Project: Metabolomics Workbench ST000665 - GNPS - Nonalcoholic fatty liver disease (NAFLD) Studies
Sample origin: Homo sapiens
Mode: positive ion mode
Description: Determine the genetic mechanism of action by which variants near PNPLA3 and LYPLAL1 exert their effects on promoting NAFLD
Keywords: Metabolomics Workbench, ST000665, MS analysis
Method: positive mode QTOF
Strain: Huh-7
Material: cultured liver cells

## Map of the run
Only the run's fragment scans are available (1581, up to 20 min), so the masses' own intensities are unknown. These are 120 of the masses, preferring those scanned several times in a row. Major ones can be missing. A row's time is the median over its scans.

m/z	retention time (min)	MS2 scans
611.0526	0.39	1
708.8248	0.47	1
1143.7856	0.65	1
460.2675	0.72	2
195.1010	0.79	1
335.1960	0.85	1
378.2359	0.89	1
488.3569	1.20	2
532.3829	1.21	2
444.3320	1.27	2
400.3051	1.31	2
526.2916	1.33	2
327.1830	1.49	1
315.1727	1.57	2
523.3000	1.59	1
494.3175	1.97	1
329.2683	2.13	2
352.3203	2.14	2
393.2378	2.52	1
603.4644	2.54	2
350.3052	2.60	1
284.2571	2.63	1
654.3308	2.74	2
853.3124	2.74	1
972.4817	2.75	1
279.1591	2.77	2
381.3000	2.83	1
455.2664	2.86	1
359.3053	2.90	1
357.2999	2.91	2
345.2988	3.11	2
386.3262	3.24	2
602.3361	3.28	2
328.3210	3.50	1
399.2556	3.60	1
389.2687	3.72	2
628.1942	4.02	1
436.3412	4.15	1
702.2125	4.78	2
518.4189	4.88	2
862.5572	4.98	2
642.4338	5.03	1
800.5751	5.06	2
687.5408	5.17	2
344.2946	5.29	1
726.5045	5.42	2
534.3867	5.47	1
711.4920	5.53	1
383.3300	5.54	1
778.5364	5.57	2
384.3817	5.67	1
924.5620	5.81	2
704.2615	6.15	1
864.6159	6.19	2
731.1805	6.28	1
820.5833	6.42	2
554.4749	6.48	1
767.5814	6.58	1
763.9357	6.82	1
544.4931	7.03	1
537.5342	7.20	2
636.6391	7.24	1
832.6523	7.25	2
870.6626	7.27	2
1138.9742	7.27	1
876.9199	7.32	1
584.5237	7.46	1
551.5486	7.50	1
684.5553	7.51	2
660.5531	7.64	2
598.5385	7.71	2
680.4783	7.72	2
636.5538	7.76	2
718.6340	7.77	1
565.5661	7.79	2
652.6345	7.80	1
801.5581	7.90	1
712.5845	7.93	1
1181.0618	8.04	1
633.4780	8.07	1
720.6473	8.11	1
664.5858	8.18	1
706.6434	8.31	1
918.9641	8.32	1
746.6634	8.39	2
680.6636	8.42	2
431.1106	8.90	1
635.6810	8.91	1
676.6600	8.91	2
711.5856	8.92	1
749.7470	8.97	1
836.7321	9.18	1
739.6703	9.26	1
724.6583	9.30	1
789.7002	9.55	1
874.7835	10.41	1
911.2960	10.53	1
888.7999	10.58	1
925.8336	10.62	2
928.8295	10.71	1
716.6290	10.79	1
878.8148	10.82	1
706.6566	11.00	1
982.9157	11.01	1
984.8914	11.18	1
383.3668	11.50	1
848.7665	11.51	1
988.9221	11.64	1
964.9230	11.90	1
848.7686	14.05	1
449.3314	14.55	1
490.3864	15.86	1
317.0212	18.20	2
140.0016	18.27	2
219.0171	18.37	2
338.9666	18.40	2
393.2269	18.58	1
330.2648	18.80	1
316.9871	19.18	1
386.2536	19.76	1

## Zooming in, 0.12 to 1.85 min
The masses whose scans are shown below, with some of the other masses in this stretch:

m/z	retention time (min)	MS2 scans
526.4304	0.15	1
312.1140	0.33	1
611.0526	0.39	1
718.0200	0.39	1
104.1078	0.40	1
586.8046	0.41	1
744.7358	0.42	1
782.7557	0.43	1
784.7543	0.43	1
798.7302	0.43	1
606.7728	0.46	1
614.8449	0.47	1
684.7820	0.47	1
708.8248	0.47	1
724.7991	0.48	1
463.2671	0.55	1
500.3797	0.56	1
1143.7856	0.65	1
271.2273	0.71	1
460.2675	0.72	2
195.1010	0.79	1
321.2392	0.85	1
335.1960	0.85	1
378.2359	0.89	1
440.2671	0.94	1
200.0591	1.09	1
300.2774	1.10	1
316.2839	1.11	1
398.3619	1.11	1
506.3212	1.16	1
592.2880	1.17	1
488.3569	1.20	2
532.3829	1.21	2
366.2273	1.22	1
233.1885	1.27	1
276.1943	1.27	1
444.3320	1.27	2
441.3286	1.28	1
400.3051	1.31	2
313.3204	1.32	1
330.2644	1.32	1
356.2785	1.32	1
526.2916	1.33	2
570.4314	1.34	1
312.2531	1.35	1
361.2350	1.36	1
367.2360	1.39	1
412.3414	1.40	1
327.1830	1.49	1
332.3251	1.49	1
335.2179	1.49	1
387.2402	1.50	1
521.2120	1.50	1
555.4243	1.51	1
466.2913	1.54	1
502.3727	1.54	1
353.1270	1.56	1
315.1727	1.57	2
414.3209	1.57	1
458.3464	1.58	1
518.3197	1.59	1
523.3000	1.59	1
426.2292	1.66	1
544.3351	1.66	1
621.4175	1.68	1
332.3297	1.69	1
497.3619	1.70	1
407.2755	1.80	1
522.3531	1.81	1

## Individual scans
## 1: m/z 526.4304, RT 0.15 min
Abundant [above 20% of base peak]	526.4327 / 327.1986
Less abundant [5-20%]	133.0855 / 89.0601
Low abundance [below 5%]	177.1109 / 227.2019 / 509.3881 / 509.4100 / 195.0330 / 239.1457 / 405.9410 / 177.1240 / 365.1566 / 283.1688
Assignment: Tentative composition C27H60NO8+. This spectrum alone may not be enough to confirm it.

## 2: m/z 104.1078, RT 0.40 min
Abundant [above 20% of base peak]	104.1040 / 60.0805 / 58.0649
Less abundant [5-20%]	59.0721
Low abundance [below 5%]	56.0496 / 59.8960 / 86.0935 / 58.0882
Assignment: Small ions: 60.0805 C3H10N+, 58.0649 C3H8N+.

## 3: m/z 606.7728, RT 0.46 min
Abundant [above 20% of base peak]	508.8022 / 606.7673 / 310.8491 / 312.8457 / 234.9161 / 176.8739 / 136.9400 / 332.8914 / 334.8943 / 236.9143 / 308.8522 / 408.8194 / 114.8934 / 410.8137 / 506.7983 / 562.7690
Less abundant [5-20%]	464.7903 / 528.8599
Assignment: Reads as inorganic or metal-containing ion. Confidence 0.80.

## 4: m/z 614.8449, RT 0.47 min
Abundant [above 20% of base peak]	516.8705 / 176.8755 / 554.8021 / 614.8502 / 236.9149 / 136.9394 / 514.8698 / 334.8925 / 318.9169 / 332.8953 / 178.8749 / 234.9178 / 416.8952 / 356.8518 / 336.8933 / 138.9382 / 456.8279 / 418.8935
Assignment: Reads as inorganic or metal-containing ion. Confidence 0.80.

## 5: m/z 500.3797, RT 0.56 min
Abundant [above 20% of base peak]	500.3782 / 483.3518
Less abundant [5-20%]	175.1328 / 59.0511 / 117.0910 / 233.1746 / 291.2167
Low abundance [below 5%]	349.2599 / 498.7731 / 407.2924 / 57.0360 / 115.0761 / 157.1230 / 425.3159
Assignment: Tentatively PPG (8), CC(O)COC(C)COC(C)COC(C)COC(C)COC(C)COC(C)COC(C)CO or a related isomer (C24H50O9, [M+NH4]+). Confidence 0.68.
Structure candidates for C24H50O9 [M+NH4]+, most likely first:
  PPG (8), CC(O)COC(C)COC(C)COC(C)COC(C)COC(C)COC(C)COC(C)CO (0.20)
  CC(O)COC(C)COC(C)COC(C)COCC(C)OCC(C)OCC(C)OCC(C)O (0.07)
  OCCCOCCCOCCCOCCCOCCCOCCCOCCCOCCCO (0.06)
  not listed (0.67)
Peak assignments:
  117.0910: C6H13O2+
  175.1328: C9H19O3+
  233.1746: C12H25O4+
  483.3518: C24H51O9+ loss of NH3
  500.3782: C24H54NO9+ precursor

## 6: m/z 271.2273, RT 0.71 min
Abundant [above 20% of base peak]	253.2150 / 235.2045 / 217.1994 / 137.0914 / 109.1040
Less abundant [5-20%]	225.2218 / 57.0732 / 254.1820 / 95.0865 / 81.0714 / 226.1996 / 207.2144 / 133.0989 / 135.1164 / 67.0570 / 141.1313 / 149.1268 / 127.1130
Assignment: Precursor loses CH2O2 to 225.2218. Small ions: 95.0865 C7H11+.

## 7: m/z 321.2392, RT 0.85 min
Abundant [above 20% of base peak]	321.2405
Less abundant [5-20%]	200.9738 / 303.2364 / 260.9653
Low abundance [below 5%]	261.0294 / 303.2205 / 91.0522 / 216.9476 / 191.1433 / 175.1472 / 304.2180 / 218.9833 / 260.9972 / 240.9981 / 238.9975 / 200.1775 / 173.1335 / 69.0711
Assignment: No confident match or formula.

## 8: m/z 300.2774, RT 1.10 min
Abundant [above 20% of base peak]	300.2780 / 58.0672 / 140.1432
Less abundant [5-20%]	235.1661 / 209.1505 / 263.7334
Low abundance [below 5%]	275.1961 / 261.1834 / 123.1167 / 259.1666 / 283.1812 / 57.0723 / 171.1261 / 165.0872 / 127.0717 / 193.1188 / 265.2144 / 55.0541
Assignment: Unassigned.

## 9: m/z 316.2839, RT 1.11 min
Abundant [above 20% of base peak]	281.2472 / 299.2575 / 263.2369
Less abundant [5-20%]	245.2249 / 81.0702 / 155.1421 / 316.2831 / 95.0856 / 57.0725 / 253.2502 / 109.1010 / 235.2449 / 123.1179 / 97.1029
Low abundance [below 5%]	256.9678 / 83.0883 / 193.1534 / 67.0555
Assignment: C18H38NO3+; most likely C18H34O3 as [M+NH4]+. No structure assigned. Confidence 0.98. Class: Fatty Acyls.
Structure candidates for C18H34O3 [M+NH4]+, most likely first:
  10-Oxooctadecanoic acid, CCCCCCCCC(=O)CCCCCCCCC(=O)O (0.19)
  FA 18:1+1O, CCCCCCCCC1OC1CCCCCCCC(=O)O (0.13)
  9-Oxooctadecanoic acid, CCCCCCCCCC(=O)CCCCCCCC(=O)O (0.10)
  8-oxo-octadecanoic acid, CCCCCCCCCCC(=O)CCCCCCC(=O)O (0.03)
  12-Oxooctadecanoic acid, CCCCCCC(=O)CCCCCCCCCCC(=O)O (0.03)
  not listed (0.52)
Peak assignments:
  81.0702: C6H9+
  95.0856: C7H11+
  109.1010: C8H13+
  123.1179: C9H15+
  263.2369: C18H31O+ loss of 2 H2O + NH3
  281.2472: C18H33O2+ loss of H2O + NH3
  299.2575: C18H35O3+ loss of NH3
  316.2831: C18H38NO3+ precursor

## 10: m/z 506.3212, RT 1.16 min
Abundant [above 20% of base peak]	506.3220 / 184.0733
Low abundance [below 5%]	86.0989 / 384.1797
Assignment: Tentative composition C25H49NO7P+. Confidence 0.88. Class: Glycerophospholipids.
Peak assignments:
  184.0733: C5H15NO4P+
  506.3220: C25H49NO7P+ precursor

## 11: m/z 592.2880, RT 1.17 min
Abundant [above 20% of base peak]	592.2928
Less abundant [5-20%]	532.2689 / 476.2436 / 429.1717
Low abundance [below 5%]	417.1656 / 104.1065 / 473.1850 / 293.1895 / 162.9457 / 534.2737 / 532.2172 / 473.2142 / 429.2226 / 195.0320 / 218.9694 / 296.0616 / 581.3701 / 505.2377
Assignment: Precursor loses C2H4O2 to 532.2689. Small ions: 104.1065 C5H14NO+.

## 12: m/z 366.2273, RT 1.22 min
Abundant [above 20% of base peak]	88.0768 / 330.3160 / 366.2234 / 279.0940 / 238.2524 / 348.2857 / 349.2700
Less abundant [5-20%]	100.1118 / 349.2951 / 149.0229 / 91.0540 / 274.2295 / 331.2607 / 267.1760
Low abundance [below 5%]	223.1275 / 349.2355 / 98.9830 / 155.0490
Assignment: Tentative composition C20H32NO5+.

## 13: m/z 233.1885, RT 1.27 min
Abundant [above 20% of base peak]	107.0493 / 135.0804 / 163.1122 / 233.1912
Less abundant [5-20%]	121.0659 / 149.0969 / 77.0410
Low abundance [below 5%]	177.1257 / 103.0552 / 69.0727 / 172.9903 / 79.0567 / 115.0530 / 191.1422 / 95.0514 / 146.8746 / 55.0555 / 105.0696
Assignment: Composition C16H25O+; not identified further. Confidence 1.00.
Peak assignments:
  103.0552: C8H7+
  107.0493: C7H7O+
  121.0659: C8H9O+
  135.0804: C9H11O+ loss of C7H14
  149.0969: C10H13O+ loss of C6H12
  163.1122: C11H15O+ loss of C5H10
  233.1912: C16H25O+ precursor

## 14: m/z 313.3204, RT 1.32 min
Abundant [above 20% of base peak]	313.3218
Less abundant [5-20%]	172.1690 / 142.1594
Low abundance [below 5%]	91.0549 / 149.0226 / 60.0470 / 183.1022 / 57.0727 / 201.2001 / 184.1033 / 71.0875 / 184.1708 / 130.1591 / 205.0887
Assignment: C19H41N2O+; most likely C19H40N2O as [M+H]+. No structure assigned. Confidence 0.97. Class: Carboxylic acids and derivatives.
Structure candidates for C19H40N2O [M+H]+, most likely first:
  CCCCCCCCNCCC(=O)NCCCCCCCC (in silico) (0.10)
  not listed (0.90)
Peak assignments:
  91.0549: C7H7+
  142.1594: C9H20N+
  172.1690: C10H22NO+
  313.3218: C19H41N2O+ precursor

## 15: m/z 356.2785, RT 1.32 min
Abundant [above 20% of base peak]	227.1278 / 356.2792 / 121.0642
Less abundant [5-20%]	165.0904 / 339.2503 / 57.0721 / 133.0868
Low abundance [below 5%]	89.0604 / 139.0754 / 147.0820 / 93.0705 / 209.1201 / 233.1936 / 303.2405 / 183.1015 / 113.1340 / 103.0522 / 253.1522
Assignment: Composition C20H38NO4+; not identified further. Confidence 1.00. Class: Benzene and substituted derivatives.
Peak assignments:
  121.0642: C8H9O+
  165.0904: C10H13O2+
  227.1278: C12H19O4+
  356.2792: C20H38NO4+ precursor

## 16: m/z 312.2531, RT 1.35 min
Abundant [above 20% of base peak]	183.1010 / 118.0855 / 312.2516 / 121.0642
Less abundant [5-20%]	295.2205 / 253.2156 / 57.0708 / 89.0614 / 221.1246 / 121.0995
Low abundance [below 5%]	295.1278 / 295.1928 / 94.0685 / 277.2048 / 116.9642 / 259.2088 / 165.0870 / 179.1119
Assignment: Composition C18H34NO3+; not identified further. Confidence 1.00.
Peak assignments:
  57.0708: C4H9+
  121.0642: C8H9O+
  183.1010: C10H15O3+
  253.2156: C16H29O2+ loss of C2H5NO
  312.2516: C18H34NO3+ precursor

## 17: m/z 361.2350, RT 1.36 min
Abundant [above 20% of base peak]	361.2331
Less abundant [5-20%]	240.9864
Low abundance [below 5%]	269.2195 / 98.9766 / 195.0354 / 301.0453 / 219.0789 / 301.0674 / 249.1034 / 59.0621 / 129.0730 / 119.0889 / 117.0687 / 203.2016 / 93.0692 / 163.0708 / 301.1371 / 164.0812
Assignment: Composition C20H34NaO4+; not identified further. This ion alone may not settle the call.

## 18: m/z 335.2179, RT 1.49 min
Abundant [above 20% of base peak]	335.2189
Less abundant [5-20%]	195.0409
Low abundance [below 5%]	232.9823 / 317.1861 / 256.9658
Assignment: Tentative composition C18H32NaO4+.

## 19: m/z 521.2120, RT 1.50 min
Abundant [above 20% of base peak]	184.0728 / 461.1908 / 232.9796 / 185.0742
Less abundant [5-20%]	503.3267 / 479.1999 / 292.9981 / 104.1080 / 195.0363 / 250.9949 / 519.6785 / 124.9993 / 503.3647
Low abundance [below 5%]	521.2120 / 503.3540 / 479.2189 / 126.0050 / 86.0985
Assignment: Precursor loses C2H4O2 to 461.1908. Small ions: 104.1080 C5H14NO+.

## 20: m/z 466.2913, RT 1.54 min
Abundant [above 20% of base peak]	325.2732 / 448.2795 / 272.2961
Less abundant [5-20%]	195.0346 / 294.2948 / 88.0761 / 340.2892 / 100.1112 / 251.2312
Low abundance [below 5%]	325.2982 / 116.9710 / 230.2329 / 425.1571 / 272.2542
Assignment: LPE 17:1, C22H44NO7P, [M+H]+; lysophosphatidylethanolamine by its class-specific fragments. The chain is known only by its carbons and double bonds.
Peak assignments:
  88.0761: C4H10NO+
  100.1112: C6H14N+
  272.2961: C17H38NO+
  325.2732: C20H37O3+

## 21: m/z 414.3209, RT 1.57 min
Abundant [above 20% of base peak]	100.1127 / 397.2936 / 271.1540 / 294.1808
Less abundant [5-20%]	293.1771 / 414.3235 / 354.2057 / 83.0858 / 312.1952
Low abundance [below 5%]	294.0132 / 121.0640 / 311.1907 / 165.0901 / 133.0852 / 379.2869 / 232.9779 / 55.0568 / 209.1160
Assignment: Composition C23H44NO5+; not identified further. Confidence 0.98.
Peak assignments:
  83.0858: C6H11+
  271.1540: C14H23O5+
  397.2936: C23H41O5+ loss of NH3
  414.3235: C23H44NO5+ precursor

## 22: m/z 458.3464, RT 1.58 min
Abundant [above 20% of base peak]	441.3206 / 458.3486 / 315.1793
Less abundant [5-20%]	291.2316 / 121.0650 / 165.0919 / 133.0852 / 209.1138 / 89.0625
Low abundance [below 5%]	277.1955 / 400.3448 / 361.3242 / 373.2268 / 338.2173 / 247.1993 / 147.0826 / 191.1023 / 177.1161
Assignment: C25H48NO6+; most likely C25H44O6 as [M+NH4]+. No structure assigned. Confidence 0.98.
Structure candidates for C25H44O6 [M+NH4]+, most likely first:
  CCCCCCC(C)(C)c1ccc(OCCOCCOCCOCCOCCO)cc1 (0.50)
  CCCCCCCCCc1ccc(OCCOCCOCCOCCOCCO)cc1 (0.06)
  CCC(C)CCC(CC)c1ccc(OCCOCCOCCOCCOCCO)cc1 (0.04)
  CCCCCC(C)(CC)c1ccc(OCCOCCOCCOCCOCCO)cc1 (0.04)
  not listed (0.36)
Peak assignments:
  121.0650: C8H9O+
  165.0919: C10H13O2+
  315.1793: C16H27O6+
  441.3206: C25H45O6+ loss of NH3
  458.3486: C25H48NO6+ precursor

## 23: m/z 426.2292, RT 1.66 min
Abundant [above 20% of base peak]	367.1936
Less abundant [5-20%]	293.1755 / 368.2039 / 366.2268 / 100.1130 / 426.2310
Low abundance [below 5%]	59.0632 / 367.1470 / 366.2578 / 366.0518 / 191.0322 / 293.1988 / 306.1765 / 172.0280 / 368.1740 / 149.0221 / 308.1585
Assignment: Tentative formulas, best first: C22H36NO5S+, score 0.33. Small ions: 100.1130 C6H14N+.

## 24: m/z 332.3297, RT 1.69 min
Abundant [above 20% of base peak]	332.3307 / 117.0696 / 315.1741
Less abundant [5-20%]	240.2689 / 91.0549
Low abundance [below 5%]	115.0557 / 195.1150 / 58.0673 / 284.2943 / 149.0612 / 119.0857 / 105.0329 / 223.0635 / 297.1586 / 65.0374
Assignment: [M]+ of C23H42N: Benzyl-dimethyl-tetradecylammonium, CCCCCCCCCCCCCC[N+](C)(C)Cc1ccccc1, or an isomer much like it. Confidence 0.91. Class: Benzene and substituted derivatives.
Peak assignments:
  91.0549: C7H7+
  117.0696: C9H9+
  240.2689: C16H34N+ loss of C7H8
  332.3307: C23H42N+ precursor

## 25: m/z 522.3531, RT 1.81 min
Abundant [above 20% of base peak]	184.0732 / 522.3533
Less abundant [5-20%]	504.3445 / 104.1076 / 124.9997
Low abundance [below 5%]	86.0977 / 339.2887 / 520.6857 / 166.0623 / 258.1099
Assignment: lysophosphatidylcholine; LPC 18:1; C26H52NO7P; [M+H]+.
Peak assignments:
  104.1076: C5H14NO+
  124.9997: C2H6O4P+
  184.0732: C5H15NO4P+
  504.3445: C26H51NO6P+ loss of H2O
  522.3533: C26H53NO7P+ precursor

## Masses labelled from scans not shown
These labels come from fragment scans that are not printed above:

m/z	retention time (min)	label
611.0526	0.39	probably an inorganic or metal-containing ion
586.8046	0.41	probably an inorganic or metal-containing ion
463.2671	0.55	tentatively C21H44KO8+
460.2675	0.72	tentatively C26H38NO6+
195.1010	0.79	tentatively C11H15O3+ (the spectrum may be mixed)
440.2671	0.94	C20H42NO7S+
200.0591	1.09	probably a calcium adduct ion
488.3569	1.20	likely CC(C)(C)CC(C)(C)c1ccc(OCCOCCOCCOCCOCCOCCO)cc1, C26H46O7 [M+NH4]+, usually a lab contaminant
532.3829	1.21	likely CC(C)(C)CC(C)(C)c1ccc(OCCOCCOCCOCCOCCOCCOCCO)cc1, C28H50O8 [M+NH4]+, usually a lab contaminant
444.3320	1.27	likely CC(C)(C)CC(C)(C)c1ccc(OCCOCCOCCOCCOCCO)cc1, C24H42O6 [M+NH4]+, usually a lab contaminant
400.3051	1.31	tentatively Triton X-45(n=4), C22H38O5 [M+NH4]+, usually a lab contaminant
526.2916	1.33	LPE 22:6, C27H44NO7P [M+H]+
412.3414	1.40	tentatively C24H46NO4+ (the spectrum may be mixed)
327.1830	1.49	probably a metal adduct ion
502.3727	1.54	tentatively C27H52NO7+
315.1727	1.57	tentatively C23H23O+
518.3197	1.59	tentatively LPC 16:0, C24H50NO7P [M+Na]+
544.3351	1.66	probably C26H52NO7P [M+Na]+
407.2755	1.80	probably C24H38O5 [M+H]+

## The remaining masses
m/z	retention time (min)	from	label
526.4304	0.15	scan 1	tentatively C27H60NO8+
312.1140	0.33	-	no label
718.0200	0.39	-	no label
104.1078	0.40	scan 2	no label
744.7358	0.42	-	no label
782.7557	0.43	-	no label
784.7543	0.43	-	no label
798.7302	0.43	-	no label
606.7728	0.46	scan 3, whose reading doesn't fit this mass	no label
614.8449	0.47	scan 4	probably an inorganic or metal-containing ion
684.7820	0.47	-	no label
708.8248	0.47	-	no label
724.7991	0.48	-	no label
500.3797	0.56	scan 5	tentatively PPG (8) or an isomer, C24H50O9 [M+NH4]+, usually a lab contaminant
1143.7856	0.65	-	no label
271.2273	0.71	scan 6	no label
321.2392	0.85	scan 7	no label
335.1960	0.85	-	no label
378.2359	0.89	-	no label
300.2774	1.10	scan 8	no label
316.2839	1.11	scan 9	probably C18H34O3 [M+NH4]+
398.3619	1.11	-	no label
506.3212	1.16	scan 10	tentatively C25H49NO7P+
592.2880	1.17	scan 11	no label
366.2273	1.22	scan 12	tentatively C20H32NO5+
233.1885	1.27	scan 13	C16H25O+
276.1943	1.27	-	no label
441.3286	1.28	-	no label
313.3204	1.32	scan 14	probably C19H40N2O [M+H]+
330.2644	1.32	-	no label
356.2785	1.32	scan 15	C20H38NO4+, in a PEG-type series, so probably a contaminant
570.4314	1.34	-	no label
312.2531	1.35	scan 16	C18H34NO3+, in a PEG-type series, so probably a contaminant
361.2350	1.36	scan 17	probably C20H34NaO4+
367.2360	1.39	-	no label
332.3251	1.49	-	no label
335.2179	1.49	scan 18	tentatively C18H32NaO4+
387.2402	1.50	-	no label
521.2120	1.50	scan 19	no label
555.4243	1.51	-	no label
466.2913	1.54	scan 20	LPE 17:1, C22H44NO7P [M+H]+
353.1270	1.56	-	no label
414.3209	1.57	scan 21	C23H44NO5+
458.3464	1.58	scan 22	probably C25H44O6 [M+NH4]+
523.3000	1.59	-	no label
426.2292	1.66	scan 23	no label
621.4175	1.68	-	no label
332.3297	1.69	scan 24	Benzyl-dimethyl-tetradecylammonium or an isomer, C23H42N [M]+, usually a lab contaminant
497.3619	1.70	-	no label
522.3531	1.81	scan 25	LPC 18:1, C26H52NO7P [M+H]+